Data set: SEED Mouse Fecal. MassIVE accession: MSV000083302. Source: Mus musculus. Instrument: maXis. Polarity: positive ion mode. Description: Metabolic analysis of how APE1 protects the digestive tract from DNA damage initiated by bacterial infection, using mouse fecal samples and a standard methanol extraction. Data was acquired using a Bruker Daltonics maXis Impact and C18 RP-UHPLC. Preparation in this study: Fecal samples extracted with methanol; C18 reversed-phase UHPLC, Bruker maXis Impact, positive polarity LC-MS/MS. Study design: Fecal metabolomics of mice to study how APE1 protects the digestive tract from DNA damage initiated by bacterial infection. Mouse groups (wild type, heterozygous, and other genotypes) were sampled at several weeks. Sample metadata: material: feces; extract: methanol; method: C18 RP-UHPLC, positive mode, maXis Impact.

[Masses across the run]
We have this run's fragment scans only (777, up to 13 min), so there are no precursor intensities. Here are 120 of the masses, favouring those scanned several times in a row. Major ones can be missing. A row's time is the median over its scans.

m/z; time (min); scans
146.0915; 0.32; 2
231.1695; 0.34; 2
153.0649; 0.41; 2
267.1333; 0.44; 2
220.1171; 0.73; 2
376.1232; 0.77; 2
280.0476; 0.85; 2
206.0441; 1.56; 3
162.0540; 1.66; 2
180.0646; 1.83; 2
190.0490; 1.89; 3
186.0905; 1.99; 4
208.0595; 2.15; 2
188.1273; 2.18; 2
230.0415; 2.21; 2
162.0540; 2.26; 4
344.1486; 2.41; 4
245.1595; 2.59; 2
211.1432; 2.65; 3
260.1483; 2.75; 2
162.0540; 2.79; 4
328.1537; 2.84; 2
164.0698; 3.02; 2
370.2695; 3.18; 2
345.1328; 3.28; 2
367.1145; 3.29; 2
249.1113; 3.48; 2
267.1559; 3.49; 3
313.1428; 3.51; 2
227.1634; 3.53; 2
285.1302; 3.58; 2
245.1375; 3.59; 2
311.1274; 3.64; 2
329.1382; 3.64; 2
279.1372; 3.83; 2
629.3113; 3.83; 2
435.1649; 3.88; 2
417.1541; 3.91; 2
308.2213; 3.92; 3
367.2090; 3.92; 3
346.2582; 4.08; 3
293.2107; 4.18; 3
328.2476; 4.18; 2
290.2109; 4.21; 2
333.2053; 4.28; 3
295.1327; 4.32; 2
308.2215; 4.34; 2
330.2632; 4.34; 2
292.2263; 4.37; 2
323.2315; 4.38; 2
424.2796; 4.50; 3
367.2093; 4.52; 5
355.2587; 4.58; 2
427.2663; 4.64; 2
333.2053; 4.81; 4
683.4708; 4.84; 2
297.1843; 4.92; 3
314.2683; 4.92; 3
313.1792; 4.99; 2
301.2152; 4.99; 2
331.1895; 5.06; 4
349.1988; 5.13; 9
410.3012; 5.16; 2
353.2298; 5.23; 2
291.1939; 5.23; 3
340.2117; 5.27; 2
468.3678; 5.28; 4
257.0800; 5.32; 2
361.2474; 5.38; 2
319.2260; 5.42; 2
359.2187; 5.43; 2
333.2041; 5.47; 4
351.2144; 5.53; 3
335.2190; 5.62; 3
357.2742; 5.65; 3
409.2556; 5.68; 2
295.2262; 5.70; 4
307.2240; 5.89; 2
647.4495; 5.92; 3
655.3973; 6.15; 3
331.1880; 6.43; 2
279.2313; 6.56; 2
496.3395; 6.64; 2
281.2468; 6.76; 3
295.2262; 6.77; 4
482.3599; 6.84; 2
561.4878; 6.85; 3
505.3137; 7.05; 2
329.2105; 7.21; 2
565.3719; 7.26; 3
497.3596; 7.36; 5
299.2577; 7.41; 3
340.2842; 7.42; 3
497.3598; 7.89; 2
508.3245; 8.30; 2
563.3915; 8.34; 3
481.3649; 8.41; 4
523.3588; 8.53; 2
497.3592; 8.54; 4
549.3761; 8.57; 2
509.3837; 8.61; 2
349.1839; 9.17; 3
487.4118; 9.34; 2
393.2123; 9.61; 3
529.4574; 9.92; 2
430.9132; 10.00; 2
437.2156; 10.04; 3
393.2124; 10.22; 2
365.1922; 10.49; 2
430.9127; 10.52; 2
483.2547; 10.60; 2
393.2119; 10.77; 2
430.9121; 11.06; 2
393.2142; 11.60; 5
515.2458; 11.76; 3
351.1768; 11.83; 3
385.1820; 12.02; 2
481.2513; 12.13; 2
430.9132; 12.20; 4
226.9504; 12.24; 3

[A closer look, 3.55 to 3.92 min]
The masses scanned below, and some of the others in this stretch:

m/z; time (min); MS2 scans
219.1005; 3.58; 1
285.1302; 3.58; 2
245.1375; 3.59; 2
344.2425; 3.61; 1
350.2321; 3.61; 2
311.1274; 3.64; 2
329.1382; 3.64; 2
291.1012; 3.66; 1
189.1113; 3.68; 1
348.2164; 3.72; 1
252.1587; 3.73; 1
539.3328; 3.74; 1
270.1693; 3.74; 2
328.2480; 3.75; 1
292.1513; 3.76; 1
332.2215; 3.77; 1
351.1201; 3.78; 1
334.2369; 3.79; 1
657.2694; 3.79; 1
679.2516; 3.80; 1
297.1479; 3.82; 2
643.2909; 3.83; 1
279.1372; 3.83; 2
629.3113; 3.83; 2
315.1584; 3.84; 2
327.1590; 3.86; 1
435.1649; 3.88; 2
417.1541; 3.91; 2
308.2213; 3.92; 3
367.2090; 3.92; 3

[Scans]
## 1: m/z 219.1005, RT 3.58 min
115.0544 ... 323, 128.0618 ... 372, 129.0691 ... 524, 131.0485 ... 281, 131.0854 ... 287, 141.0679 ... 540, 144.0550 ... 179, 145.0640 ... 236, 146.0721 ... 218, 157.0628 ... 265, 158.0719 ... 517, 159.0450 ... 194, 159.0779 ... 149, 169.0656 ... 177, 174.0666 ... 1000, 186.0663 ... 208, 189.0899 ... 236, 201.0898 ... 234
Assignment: Ion formula C13H15O3+; adduct and structure open.
Peak formulas, by exact mass: 115.0544: C9H7+; 128.0618: C10H8+•; 129.0691: C10H9+ (C3H6O3 lost); 131.0485: C9H7O+ (C4H8O2 lost); 131.0854: C10H11+ (C3H4O3 lost); 145.0640: C10H9O+ (C3H6O2 lost); 146.0721: C10H10O+•; 158.0719: C11H10O+•; 174.0666: C11H10O2+•; 186.0663: C12H10O2+•; 189.0899: C12H13O2+ (CH2O lost); 201.0898: C13H13O2+ (H2O lost)

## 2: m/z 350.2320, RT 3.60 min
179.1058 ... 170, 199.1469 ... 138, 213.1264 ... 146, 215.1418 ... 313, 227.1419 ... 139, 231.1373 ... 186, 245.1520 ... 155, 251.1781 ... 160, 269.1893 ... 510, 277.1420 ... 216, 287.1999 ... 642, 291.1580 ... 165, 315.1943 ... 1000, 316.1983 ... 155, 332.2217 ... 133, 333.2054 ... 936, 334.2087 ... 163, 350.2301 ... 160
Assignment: Ion C20H32NO4+, likely [M+NH4]+ of C20H28O4; structure open.
Ranked candidates for C20H28O4 [M+NH4]+: C=CC1(C)CCC2=C(C(=O)CC3C(C)(C(=O)O)CCCC23C)C1O 0.18; sphaeropsidin C, C=CC1(C)C=C2C(=O)CC3C(C)(C)CCCC3(C(=O)O)C2(O)CC1 0.16; not listed 0.66
Peak formulas, by exact mass: 179.1058: C11H15O2+; 199.1469: C15H19+; 215.1418: C15H19O+; 231.1373: C15H19O2+; 245.1520: C16H21O2+; 251.1781: C19H23+; 269.1893: C19H25O+; 277.1420: C16H21O4+ (C4H11N lost); 287.1999: C19H27O2+ (CH5NO2 lost); 291.1580: C17H23O4+ (C3H9N lost); 315.1943: C20H27O3+ (H2O + NH3 lost); 332.2217: C20H30NO3+ (H2O lost); 333.2054: C20H29O4+ (NH3 lost); 350.2301: C20H32NO4+ precursor

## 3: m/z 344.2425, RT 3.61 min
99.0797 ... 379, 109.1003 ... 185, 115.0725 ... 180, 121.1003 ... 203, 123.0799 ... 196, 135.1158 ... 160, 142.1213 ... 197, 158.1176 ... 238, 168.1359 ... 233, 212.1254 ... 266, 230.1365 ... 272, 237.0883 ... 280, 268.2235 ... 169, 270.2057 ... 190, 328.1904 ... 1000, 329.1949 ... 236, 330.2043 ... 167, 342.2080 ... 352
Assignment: Ion formula probably C18H34NO5+.

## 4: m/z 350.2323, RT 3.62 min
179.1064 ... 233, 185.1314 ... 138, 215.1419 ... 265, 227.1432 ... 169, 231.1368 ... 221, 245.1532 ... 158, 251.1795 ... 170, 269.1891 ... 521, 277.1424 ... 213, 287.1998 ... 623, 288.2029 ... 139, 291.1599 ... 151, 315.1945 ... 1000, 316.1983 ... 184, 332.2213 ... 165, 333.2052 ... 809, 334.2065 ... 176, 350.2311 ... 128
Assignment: Ion formula C20H32NO4+; adduct and structure open.
Peak formulas, by exact mass: 179.1064: C11H15O2+; 185.1314: C14H17+; 215.1419: C15H19O+; 231.1368: C15H19O2+; 245.1532: C16H21O2+; 269.1891: C19H25O+; 277.1424: C16H21O4+ (C4H11N lost); 287.1998: C19H27O2+ (CH5NO2 lost); 315.1945: C20H27O3+ (H2O + NH3 lost); 332.2213: C20H30NO3+ (H2O lost); 333.2052: C20H29O4+ (NH3 lost); 350.2311: C20H32NO4+ precursor

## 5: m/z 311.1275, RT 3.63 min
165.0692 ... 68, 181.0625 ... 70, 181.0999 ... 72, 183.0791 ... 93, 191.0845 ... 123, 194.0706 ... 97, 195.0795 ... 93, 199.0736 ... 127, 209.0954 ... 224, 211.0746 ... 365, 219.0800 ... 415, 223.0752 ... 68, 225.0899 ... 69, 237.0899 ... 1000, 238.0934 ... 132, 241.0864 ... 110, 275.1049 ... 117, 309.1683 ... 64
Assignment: Ion formula C19H19O4+; adduct and structure open.
Peak formulas, by exact mass: 165.0692: C13H9+; 181.0999: C14H13+; 183.0791: C13H11O+; 191.0845: C15H11+; 195.0795: C14H11O+; 199.0736: C13H11O2+; 209.0954: C15H13O+; 211.0746: C14H11O2+; 219.0800: C16H11O+ (C3H8O3 lost); 223.0752: C15H11O2+ (C4H8O2 lost); 225.0899: C15H13O2+ (C4H6O2 lost); 237.0899: C16H13O2+ (C3H6O2 lost); 275.1049: C19H15O2+ (2 H2O lost)

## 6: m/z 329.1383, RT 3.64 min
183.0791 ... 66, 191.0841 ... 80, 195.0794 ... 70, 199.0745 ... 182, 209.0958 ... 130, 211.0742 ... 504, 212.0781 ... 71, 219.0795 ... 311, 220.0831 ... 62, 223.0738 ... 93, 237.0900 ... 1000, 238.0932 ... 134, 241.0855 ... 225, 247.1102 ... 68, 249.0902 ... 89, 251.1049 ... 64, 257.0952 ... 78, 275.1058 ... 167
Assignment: Ion C19H21O5+, likely [M+H]+ of C19H20O5; structure open.
Ranked candidates for C19H20O5 [M+H]+: O=C1CCc2ccc(O)c(c2)-c2cc(ccc2O)CC(O)C(O)C1 0.12; Casuarinondiol, O=C1CCC(O)Cc2ccc(O)c(c2)-c2cc(ccc2O)CC1O 0.08; O=C1CCc2ccc(O)c(c2)-c2cc(ccc2O)CC(O)CC1O 0.06; not listed 0.74
Peak formulas, by exact mass: 183.0791: C13H11O+; 191.0841: C15H11+; 195.0794: C14H11O+; 199.0745: C13H11O2+; 209.0958: C15H13O+; 211.0742: C14H11O2+; 219.0795: C16H11O+; 223.0738: C15H11O2+; 237.0900: C16H13O2+ (C3H8O3 lost); 241.0855: C15H13O3+ (C4H8O2 lost); 247.1102: C18H15O+; 249.0902: C17H13O2+; 251.1049: C17H15O2+ (C2H6O3 lost); 257.0952: C19H13O+; 275.1058: C19H15O2+ (3 H2O lost)

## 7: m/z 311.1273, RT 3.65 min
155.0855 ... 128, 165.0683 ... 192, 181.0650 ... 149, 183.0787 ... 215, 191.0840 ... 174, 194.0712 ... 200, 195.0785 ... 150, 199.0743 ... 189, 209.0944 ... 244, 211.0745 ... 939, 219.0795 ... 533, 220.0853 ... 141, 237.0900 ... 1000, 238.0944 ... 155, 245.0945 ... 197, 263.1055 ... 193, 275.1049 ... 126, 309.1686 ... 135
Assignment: Appears at about the same time as scan 6, and the two masses fit one molecule, C19H20O5, as [M+H]+ there and [M+H-H2O]+ here. That would make the ion C19H19O4+.
Ranked candidates for C19H18O4 [M+H]+: O=C1CCc2ccc(O)c(c2)-c2cc(ccc2O)CCC2OC12 0.13; O=C1Cc2ccc(O)c(c2)-c2cc(ccc2O)CCCC2OC12 0.11; O=C1C=CCCc2ccc(O)c(c2)-c2cc(ccc2O)CC1O 0.05; c1cc2c(cc1OCC1CO1)Cc1cc(OCC3CO3)ccc1-2 0.04; not listed 0.67
Peak formulas, by exact mass: 155.0855: C12H11+; 165.0683: C13H9+; 183.0787: C13H11O+; 191.0840: C15H11+; 194.0712: C14H10O+•; 195.0785: C14H11O+; 199.0743: C13H11O2+; 209.0944: C15H13O+; 211.0745: C14H11O2+; 219.0795: C16H11O+ (C3H8O3 lost); 237.0900: C16H13O2+ (C3H6O2 lost); 245.0945: C18H13O+; 263.1055: C18H15O2+ (CH4O2 lost); 275.1049: C19H15O2+ (2 H2O lost)

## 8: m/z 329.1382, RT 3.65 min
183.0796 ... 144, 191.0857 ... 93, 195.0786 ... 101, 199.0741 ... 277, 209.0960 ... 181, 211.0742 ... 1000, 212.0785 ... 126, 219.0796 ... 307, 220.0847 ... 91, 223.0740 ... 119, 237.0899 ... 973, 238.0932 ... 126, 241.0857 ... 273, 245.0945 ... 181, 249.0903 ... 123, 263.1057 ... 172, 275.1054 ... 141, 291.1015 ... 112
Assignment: Ion C19H21O5+, likely [M+H]+ of C19H20O5; structure open.
Ranked candidates for C19H20O5 [M+H]+: O=C1CCc2ccc(O)c(c2)-c2cc(ccc2O)CC(O)C(O)C1 0.12; Casuarinondiol, O=C1CCC(O)Cc2ccc(O)c(c2)-c2cc(ccc2O)CC1O 0.08; O=C1CCc2ccc(O)c(c2)-c2cc(ccc2O)CC(O)CC1O 0.06; not listed 0.74
Peak formulas, by exact mass: 183.0796: C13H11O+; 195.0786: C14H11O+; 199.0741: C13H11O2+; 211.0742: C14H11O2+; 219.0796: C16H11O+; 223.0740: C15H11O2+; 237.0899: C16H13O2+ (C3H8O3 lost); 241.0857: C15H13O3+ (C4H8O2 lost); 245.0945: C18H13O+; 249.0903: C17H13O2+; 263.1057: C18H15O2+; 275.1054: C19H15O2+ (3 H2O lost)

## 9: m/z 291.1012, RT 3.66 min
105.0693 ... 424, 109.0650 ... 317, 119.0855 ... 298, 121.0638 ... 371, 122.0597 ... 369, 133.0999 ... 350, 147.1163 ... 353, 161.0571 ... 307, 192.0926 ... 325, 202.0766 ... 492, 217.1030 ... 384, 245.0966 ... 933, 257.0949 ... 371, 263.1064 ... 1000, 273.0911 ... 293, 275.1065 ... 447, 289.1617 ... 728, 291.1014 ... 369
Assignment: Ion formula probably C19H15O3+.

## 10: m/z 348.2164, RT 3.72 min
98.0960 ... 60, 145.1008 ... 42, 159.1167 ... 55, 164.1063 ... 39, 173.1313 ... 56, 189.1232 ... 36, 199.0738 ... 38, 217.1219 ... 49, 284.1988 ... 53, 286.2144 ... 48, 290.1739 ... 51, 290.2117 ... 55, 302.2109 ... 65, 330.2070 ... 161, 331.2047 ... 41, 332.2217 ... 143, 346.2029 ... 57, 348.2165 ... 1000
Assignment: Ion formula C20H30NO4+; adduct and structure open.
Peak formulas, by exact mass: 98.0960: C6H12N+; 145.1008: C11H13+; 159.1167: C12H15+; 164.1063: C10H14NO+; 173.1313: C13H17+; 217.1219: C14H17O2+; 284.1988: C19H26NO+ (CH2O2 + H2O lost); 286.2144: C19H28NO+ (CH2O3 lost); 290.1739: C17H24NO3+ (C3H6O lost); 302.2109: C19H28NO2+ (CH2O2 lost); 348.2165: C20H30NO4+ precursor

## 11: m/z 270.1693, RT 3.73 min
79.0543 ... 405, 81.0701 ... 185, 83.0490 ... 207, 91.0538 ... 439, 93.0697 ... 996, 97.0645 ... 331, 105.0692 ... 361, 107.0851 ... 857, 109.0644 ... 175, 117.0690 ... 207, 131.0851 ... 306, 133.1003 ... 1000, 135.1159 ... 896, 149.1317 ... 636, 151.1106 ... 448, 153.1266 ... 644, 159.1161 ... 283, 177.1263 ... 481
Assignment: Ion formula C14H24NO4+; adduct and structure open. Class: Carboxylic acids and derivatives.
Peak formulas, by exact mass: 79.0543: C6H7+; 81.0701: C6H9+; 83.0490: C5H7O+; 91.0538: C7H7+; 93.0697: C7H9+; 97.0645: C6H9O+; 105.0692: C8H9+; 107.0851: C8H11+; 109.0644: C7H9O+; 117.0690: C9H9+; 131.0851: C10H11+; 135.1159: C10H15+; 149.1317: C11H17+; 151.1106: C10H15O+; 153.1266: C10H17O+; 159.1161: C12H15+; 177.1263: C12H17O+ (C2H7NO3 lost)

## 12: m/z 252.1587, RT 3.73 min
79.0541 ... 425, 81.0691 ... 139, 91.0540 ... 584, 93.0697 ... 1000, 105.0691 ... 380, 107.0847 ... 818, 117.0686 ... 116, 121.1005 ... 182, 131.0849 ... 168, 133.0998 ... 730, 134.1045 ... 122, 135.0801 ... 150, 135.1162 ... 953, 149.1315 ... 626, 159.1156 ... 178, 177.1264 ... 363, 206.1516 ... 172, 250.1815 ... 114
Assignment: Ion formula C14H22NO3+; adduct and structure open. Class: Carboxylic acids and derivatives.
Peak formulas, by exact mass: 79.0541: C6H7+; 81.0691: C6H9+; 91.0540: C7H7+; 93.0697: C7H9+; 105.0691: C8H9+; 107.0847: C8H11+; 117.0686: C9H9+; 121.1005: C9H13+; 131.0849: C10H11+; 135.0801: C9H11O+; 135.1162: C10H15+; 149.1315: C11H17+; 159.1156: C12H15+ (C2H7NO3 lost); 177.1264: C12H17O+ (C2H5NO2 lost)

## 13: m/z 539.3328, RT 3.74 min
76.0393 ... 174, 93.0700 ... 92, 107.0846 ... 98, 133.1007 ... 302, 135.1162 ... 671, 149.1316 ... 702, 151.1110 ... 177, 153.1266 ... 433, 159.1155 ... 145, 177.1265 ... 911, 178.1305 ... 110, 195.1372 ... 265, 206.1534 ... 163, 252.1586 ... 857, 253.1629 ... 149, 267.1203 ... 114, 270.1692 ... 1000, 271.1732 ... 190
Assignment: Ion formula C28H47N2O8+; adduct and structure open. Class: Carboxylic acids and derivatives.
Peak formulas, by exact mass: 76.0393: C2H6NO2+; 93.0700: C7H9+; 107.0846: C8H11+; 135.1162: C10H15+; 149.1316: C11H17+; 151.1110: C10H15O+; 153.1266: C10H17O+; 159.1155: C12H15+; 177.1265: C12H17O+; 195.1372: C12H19O2+; 206.1534: C13H20NO+; 252.1586: C14H22NO3+; 267.1203: C14H19O5+; 270.1692: C14H24NO4+

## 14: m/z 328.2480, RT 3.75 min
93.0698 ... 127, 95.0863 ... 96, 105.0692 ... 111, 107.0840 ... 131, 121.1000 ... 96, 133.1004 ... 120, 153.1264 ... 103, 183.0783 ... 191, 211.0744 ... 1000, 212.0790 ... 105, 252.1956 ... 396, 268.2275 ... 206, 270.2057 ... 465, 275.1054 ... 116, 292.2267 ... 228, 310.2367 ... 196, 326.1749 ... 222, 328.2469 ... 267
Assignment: Ion formula probably C18H34NO4+.
Peak formulas, by exact mass: 93.0698: C7H9+; 105.0692: C8H9+; 107.0840: C8H11+; 121.1000: C9H13+; 153.1264: C10H17O+; 252.1956: C15H26NO2+ (C3H8O2 lost); 270.2057: C15H28NO3+ (C3H6O lost); 292.2267: C18H30NO2+ (2 H2O lost); 310.2367: C18H32NO3+ (H2O lost); 328.2469: C18H34NO4+ precursor

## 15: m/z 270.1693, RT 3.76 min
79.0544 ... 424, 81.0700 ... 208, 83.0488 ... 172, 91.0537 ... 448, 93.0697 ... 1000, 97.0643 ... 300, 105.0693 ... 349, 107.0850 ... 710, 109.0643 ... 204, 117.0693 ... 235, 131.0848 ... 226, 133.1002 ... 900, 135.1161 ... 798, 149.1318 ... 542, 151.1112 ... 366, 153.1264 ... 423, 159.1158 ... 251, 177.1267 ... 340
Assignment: Ion C14H24NO4+, likely [M+H]+ of C14H23NO4; structure open. Class: Carboxylic acids and derivatives.
Ranked candidates for C14H23NO4 [M+H]+: CCCCCC1C(=O)CCC1CC(=O)NCC(=O)O (in silico) 0.12; not listed 0.88
Peak formulas, by exact mass: 79.0544: C6H7+; 81.0700: C6H9+; 83.0488: C5H7O+; 91.0537: C7H7+; 93.0697: C7H9+; 97.0643: C6H9O+; 105.0693: C8H9+; 107.0850: C8H11+; 109.0643: C7H9O+; 117.0693: C9H9+; 131.0848: C10H11+; 135.1161: C10H15+; 149.1318: C11H17+; 151.1112: C10H15O+; 153.1264: C10H17O+; 159.1158: C12H15+; 177.1267: C12H17O+ (C2H7NO3 lost)

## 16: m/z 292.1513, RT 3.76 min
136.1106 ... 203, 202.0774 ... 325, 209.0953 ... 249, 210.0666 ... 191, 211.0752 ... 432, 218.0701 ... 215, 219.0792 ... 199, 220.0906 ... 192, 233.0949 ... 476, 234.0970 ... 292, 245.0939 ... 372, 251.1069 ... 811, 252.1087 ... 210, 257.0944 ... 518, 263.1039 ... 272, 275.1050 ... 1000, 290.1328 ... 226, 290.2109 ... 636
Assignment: Elutes with scan 15, and together they fit one molecule, C14H23NO4, as [M+H]+ there and [M+Na]+ here. That would make the ion C14H23NNaO4+.

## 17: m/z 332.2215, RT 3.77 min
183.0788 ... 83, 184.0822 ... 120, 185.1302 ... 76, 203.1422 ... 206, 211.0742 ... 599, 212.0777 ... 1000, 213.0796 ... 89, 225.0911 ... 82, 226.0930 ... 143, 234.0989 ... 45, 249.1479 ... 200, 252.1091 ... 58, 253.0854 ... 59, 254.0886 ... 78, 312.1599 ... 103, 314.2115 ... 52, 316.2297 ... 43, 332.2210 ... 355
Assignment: Ion formula probably C20H30NO3+. Much of the strong signal is not assigned to this ion.

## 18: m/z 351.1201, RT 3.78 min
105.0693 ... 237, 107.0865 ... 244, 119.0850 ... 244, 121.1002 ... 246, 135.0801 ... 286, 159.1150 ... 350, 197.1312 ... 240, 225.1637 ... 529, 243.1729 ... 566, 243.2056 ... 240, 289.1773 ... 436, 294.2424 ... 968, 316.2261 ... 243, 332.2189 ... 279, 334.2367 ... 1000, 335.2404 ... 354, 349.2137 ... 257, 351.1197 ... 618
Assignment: Small ions: 135.0801 C9H11O+, 121.1002 C9H13+, 119.0850 C9H11+, 105.0693 C8H9+.

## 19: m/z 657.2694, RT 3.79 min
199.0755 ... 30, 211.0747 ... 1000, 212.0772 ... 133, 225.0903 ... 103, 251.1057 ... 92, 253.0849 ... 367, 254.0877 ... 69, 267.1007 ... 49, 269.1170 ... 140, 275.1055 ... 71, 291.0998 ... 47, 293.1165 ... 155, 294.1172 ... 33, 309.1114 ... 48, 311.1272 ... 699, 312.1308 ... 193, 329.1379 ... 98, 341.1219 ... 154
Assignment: Ion formula probably C38H41O10+. Class: Diarylheptanoids.
Peak formulas, by exact mass: 211.0747: C14H11O2+; 225.0903: C15H13O2+; 251.1057: C17H15O2+; 253.0849: C16H13O3+; 267.1007: C17H15O3+; 269.1170: C17H17O3+; 275.1055: C19H15O2+; 291.0998: C19H15O3+; 293.1165: C19H17O3+; 309.1114: C19H17O4+; 311.1272: C19H19O4+; 329.1379: C19H21O5+; 341.1219: C16H21O8+

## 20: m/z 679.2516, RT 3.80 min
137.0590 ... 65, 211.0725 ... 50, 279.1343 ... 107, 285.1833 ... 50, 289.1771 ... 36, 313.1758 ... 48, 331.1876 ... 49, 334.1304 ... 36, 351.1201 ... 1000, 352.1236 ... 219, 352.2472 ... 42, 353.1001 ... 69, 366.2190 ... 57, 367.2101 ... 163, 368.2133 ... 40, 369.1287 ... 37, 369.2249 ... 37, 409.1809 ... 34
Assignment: Ion formula probably C38H40NaO10+. This ion alone may not settle the call.
Peak formulas, by exact mass: 137.0590: C8H9O2+; 211.0725: C12H12NaO2+; 279.1343: C17H20NaO2+; 285.1833: C19H25O2+; 313.1758: C18H26NaO3+; 351.1201: C21H19O5+; 353.1001: C20H17O6+; 367.2101: C20H31O6+

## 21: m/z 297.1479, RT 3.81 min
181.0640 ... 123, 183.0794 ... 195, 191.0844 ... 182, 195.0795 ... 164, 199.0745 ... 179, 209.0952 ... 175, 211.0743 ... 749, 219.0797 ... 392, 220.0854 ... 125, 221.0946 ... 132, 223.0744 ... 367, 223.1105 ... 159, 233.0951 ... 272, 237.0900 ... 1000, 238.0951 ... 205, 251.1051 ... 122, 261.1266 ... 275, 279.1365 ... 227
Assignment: Ion formula C19H21O3+; adduct and structure open.
Peak formulas, by exact mass: 181.0640: C13H9O+; 183.0794: C13H11O+; 191.0844: C15H11+; 195.0795: C14H11O+; 199.0745: C13H11O2+ (C6H10O lost); 209.0952: C15H13O+ (C4H8O2 lost); 211.0743: C14H11O2+ (C5H10O lost); 219.0797: C16H11O+; 221.0946: C16H13O+ (C3H8O2 lost); 223.0744: C15H11O2+ (C4H10O lost); 223.1105: C16H15O+ (C3H6O2 lost); 233.0951: C17H13O+; 237.0900: C16H13O2+ (C3H8O lost); 251.1051: C17H15O2+ (C2H6O lost); 261.1266: C19H17O+ (2 H2O lost); 279.1365: C19H19O2+ (H2O lost)

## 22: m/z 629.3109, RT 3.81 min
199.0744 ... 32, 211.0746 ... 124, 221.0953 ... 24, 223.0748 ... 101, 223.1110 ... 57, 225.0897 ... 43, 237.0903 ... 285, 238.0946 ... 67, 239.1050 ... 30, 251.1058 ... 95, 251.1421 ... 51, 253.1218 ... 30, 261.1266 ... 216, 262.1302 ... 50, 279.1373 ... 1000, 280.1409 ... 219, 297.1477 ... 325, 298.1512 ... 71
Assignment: Ion formula C38H45O8+; adduct and structure open.
Peak formulas, by exact mass: 211.0746: C14H11O2+; 223.0748: C15H11O2+; 223.1110: C16H15O+; 225.0897: C15H13O2+; 237.0903: C16H13O2+; 251.1058: C17H15O2+; 251.1421: C18H19O+; 261.1266: C19H17O+; 279.1373: C19H19O2+; 297.1477: C19H21O3+

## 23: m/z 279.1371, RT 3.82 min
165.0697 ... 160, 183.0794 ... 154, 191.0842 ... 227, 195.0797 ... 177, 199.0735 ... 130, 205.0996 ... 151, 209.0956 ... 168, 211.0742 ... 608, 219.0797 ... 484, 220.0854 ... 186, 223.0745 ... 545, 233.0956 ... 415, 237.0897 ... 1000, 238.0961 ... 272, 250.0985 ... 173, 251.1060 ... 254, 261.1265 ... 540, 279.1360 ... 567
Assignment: Ion formula C19H19O2+; adduct and structure open.
Peak formulas, by exact mass: 165.0697: C13H9+; 183.0794: C13H11O+ (C6H8O lost); 191.0842: C15H11+ (C4H8O2 lost); 195.0797: C14H11O+ (C5H8O lost); 199.0735: C13H11O2+ (C6H8 lost); 205.0996: C16H13+ (C3H6O2 lost); 209.0956: C15H13O+ (C4H6O lost); 211.0742: C14H11O2+ (C5H8 lost); 219.0797: C16H11O+ (C3H8O lost); 223.0745: C15H11O2+ (C4H8 lost); 233.0956: C17H13O+ (C2H6O lost); 237.0897: C16H13O2+ (C3H6 lost); 250.0985: C17H14O2+•; 251.1060: C17H15O2+ (C2H4 lost); 261.1265: C19H17O+ (H2O lost); 279.1360: C19H19O2+ precursor

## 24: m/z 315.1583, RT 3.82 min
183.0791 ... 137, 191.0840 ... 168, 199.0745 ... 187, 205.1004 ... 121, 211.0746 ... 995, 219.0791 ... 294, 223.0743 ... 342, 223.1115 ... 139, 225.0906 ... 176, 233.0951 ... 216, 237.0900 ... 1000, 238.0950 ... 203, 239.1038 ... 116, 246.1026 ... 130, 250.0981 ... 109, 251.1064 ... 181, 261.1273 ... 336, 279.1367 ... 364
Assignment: Ion formula C19H23O4+; adduct and structure open.
Peak formulas, by exact mass: 183.0791: C13H11O+; 199.0745: C13H11O2+; 205.1004: C16H13+; 211.0746: C14H11O2+; 219.0791: C16H11O+; 223.1115: C16H15O+ (C3H8O3 lost); 225.0906: C15H13O2+ (C4H10O2 lost); 233.0951: C17H13O+; 237.0900: C16H13O2+; 246.1026: C18H14O+•; 250.0981: C17H14O2+•; 251.1064: C17H15O2+; 279.1367: C19H19O2+ (2 H2O lost)

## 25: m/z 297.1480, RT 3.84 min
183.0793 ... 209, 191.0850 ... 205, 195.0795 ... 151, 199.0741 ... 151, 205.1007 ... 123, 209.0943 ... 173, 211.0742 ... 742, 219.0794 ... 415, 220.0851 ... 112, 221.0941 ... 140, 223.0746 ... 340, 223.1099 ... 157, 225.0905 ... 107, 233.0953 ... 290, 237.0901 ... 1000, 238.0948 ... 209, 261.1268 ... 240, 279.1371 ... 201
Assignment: Ion formula C19H21O3+; adduct and structure open.
Peak formulas, by exact mass: 183.0793: C13H11O+; 191.0850: C15H11+; 195.0795: C14H11O+; 199.0741: C13H11O2+ (C6H10O lost); 205.1007: C16H13+ (C3H8O3 lost); 209.0943: C15H13O+ (C4H8O2 lost); 211.0742: C14H11O2+ (C5H10O lost); 219.0794: C16H11O+; 221.0941: C16H13O+ (C3H8O2 lost); 223.0746: C15H11O2+ (C4H10O lost); 223.1099: C16H15O+ (C3H6O2 lost); 225.0905: C15H13O2+ (C4H8O lost); 233.0953: C17H13O+; 237.0901: C16H13O2+ (C3H8O lost); 261.1268: C19H17O+ (2 H2O lost); 279.1371: C19H19O2+ (H2O lost)

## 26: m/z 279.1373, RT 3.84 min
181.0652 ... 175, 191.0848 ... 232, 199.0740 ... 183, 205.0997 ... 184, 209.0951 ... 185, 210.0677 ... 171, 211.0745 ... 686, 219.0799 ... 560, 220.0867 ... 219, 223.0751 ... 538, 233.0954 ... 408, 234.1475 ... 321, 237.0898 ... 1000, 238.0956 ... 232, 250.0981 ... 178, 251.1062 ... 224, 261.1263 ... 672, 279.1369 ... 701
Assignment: Ion formula C19H19O2+; adduct and structure open.
Peak formulas, by exact mass: 191.0848: C15H11+ (C4H8O2 lost); 199.0740: C13H11O2+ (C6H8 lost); 205.0997: C16H13+ (C3H6O2 lost); 209.0951: C15H13O+ (C4H6O lost); 211.0745: C14H11O2+ (C5H8 lost); 219.0799: C16H11O+ (C3H8O lost); 220.0867: C16H12O+•; 223.0751: C15H11O2+ (C4H8 lost); 233.0954: C17H13O+ (C2H6O lost); 237.0898: C16H13O2+ (C3H6 lost); 250.0981: C17H14O2+•; 251.1062: C17H15O2+ (C2H4 lost); 261.1263: C19H17O+ (H2O lost); 279.1369: C19H19O2+ precursor

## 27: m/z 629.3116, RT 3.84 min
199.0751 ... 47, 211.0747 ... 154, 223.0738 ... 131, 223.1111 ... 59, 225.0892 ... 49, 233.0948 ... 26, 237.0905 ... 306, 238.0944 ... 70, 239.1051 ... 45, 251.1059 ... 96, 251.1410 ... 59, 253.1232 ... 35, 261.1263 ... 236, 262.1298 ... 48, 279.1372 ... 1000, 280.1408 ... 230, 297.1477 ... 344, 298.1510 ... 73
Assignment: Ion formula C38H45O8+; adduct and structure open.
Peak formulas, by exact mass: 199.0751: C13H11O2+; 211.0747: C14H11O2+; 223.0738: C15H11O2+; 223.1111: C16H15O+; 225.0892: C15H13O2+; 237.0905: C16H13O2+; 239.1051: C16H15O2+; 251.1059: C17H15O2+; 251.1410: C18H19O+; 261.1263: C19H17O+; 279.1372: C19H19O2+; 297.1477: C19H21O3+

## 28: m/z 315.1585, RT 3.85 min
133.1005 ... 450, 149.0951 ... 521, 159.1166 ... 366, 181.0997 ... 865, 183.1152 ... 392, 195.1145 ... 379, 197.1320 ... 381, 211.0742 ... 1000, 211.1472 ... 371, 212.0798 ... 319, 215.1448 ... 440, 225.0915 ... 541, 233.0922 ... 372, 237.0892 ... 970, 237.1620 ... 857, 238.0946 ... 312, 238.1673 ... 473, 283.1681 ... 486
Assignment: Ion formula C19H23O4+; adduct and structure open.
Peak formulas, by exact mass: 149.0951: C10H13O+; 159.1166: C12H15+; 181.0997: C14H13+; 183.1152: C14H15+; 197.1320: C15H17+; 211.0742: C14H11O2+; 211.1472: C16H19+; 237.0892: C16H13O2+; 237.1620: C18H21+ (CH2O4 lost)

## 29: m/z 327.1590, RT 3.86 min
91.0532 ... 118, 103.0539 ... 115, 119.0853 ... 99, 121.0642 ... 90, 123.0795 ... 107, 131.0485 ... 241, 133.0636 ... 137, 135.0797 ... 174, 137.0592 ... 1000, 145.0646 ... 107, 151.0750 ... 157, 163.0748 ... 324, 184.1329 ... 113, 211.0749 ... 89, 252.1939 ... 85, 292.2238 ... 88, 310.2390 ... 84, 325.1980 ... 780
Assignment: Ion C20H23O4+, likely [M+H]+ of C20H22O4; structure open.
Peak formulas, by exact mass: 91.0532: C7H7+; 103.0539: C8H7+; 119.0853: C9H11+; 121.0642: C8H9O+; 123.0795: C8H11O+; 131.0485: C9H7O+; 133.0636: C9H9O+; 135.0797: C9H11O+; 137.0592: C8H9O2+; 145.0646: C10H9O+; 151.0750: C9H11O2+; 163.0748: C10H11O2+; 211.0749: C14H11O2+

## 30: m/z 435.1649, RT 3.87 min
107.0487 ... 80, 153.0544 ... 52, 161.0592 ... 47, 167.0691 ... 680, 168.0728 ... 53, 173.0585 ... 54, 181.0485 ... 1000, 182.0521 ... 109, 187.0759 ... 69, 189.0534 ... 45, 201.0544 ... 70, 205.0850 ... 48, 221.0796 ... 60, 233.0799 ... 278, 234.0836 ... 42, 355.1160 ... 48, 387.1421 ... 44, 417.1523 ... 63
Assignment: Ion C22H27O9+, likely [M+H]+ of C22H26O9; structure open. Class: Furanoid lignans.
Ranked candidates for C22H26O9 [M+H]+: Ciwujiatone, COc1cc(C(=O)C2COC(c3cc(OC)c(O)c(OC)c3)C2CO)cc(OC)c1O 0.45; COc1cc(C2OCC3C2COC3(O)c2cc(OC)c(O)c(OC)c2)cc(OC)c1O (in silico) 0.03; not listed 0.52
Peak formulas, by exact mass: 107.0487: C7H7O+; 153.0544: C8H9O3+; 161.0592: C10H9O2+; 167.0691: C9H11O3+; 173.0585: C11H9O2+; 181.0485: C9H9O4+; 189.0534: C11H9O3+; 201.0544: C12H9O3+; 205.0850: C12H13O3+; 221.0796: C12H13O4+; 233.0799: C13H13O4+; 355.1160: C20H19O6+; 387.1421: C21H23O7+ (CH4O2 lost); 417.1523: C22H25O8+ (H2O lost)

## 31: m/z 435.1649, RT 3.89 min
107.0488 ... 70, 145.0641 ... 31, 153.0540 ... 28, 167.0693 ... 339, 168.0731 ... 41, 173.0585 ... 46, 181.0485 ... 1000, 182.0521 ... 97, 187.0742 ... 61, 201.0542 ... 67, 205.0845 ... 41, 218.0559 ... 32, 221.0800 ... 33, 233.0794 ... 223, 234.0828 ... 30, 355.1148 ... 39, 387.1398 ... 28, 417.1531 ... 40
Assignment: Ion C22H27O9+, likely [M+H]+ of C22H26O9; structure open. Class: Furanoid lignans.
Ranked candidates for C22H26O9 [M+H]+: Ciwujiatone, COc1cc(C(=O)C2COC(c3cc(OC)c(O)c(OC)c3)C2CO)cc(OC)c1O 0.45; COc1cc(C2OCC3C2COC3(O)c2cc(OC)c(O)c(OC)c2)cc(OC)c1O (in silico) 0.03; not listed 0.52
Peak formulas, by exact mass: 107.0488: C7H7O+; 167.0693: C9H11O3+; 173.0585: C11H9O2+; 181.0485: C9H9O4+; 187.0742: C12H11O2+; 201.0542: C12H9O3+; 205.0845: C12H13O3+; 233.0794: C13H13O4+; 417.1531: C22H25O8+ (H2O lost)

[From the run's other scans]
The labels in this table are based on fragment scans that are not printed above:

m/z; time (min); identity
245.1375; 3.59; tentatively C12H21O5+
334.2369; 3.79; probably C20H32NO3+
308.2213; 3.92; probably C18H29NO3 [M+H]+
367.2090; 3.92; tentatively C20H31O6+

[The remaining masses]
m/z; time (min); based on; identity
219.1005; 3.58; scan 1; C13H15O3+
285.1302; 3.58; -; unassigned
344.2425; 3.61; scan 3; tentatively C18H34NO5+
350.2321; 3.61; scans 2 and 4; probably C20H28O4 [M+NH4]+
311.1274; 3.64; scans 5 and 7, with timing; probably [M+H-H2O]+ of the molecule that gives 329.1382 (C19H20O5)
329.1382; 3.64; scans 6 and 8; probably C19H20O5 [M+H]+
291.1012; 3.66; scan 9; tentatively C19H15O3+
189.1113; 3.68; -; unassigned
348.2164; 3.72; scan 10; C20H30NO4+
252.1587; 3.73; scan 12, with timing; probably [M+H-H2O]+ of the molecule that gives 270.1693 (C14H23NO4)
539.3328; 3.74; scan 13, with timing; probably [2M+H]+ of the molecule that gives 270.1693 (C14H23NO4)
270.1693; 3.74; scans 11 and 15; probably C14H23NO4 [M+H]+
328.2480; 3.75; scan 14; tentatively C18H34NO4+
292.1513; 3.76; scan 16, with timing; probably [M+Na]+ of the molecule that gives 270.1693 (C14H23NO4)
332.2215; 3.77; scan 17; tentatively C20H30NO3+ (the spectrum may be mixed)
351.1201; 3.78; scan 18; unassigned
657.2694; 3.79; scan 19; tentatively C38H41O10+
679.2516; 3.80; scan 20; tentatively C38H40NaO10+
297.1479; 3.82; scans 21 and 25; C19H21O3+
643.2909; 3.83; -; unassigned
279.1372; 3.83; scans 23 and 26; C19H19O2+
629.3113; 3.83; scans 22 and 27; C38H45O8+
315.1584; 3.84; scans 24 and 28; C19H23O4+
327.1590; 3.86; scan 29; probably C20H22O4 [M+H]+
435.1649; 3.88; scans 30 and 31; probably C22H26O9 [M+H]+
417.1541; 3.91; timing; probably [M+H-H2O]+ of the molecule that gives 435.1649 (C22H26O9)

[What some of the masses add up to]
- At 3.64 min, 2 masses probably come from one molecule, C19H20O5: 329.1382 [M+H]+ and 311.1274 [M+H-H2O]+.
- At 3.74 min, 4 masses probably come from one molecule, C14H23NO4: 270.1693 [M+H]+, 292.1513 [M+Na]+, 252.1587 [M+H-H2O]+ and 539.3328 [2M+H]+.
- At 3.88 min, 2 masses probably come from one molecule, C22H26O9: 435.1649 [M+H]+ and 417.1541 [M+H-H2O]+.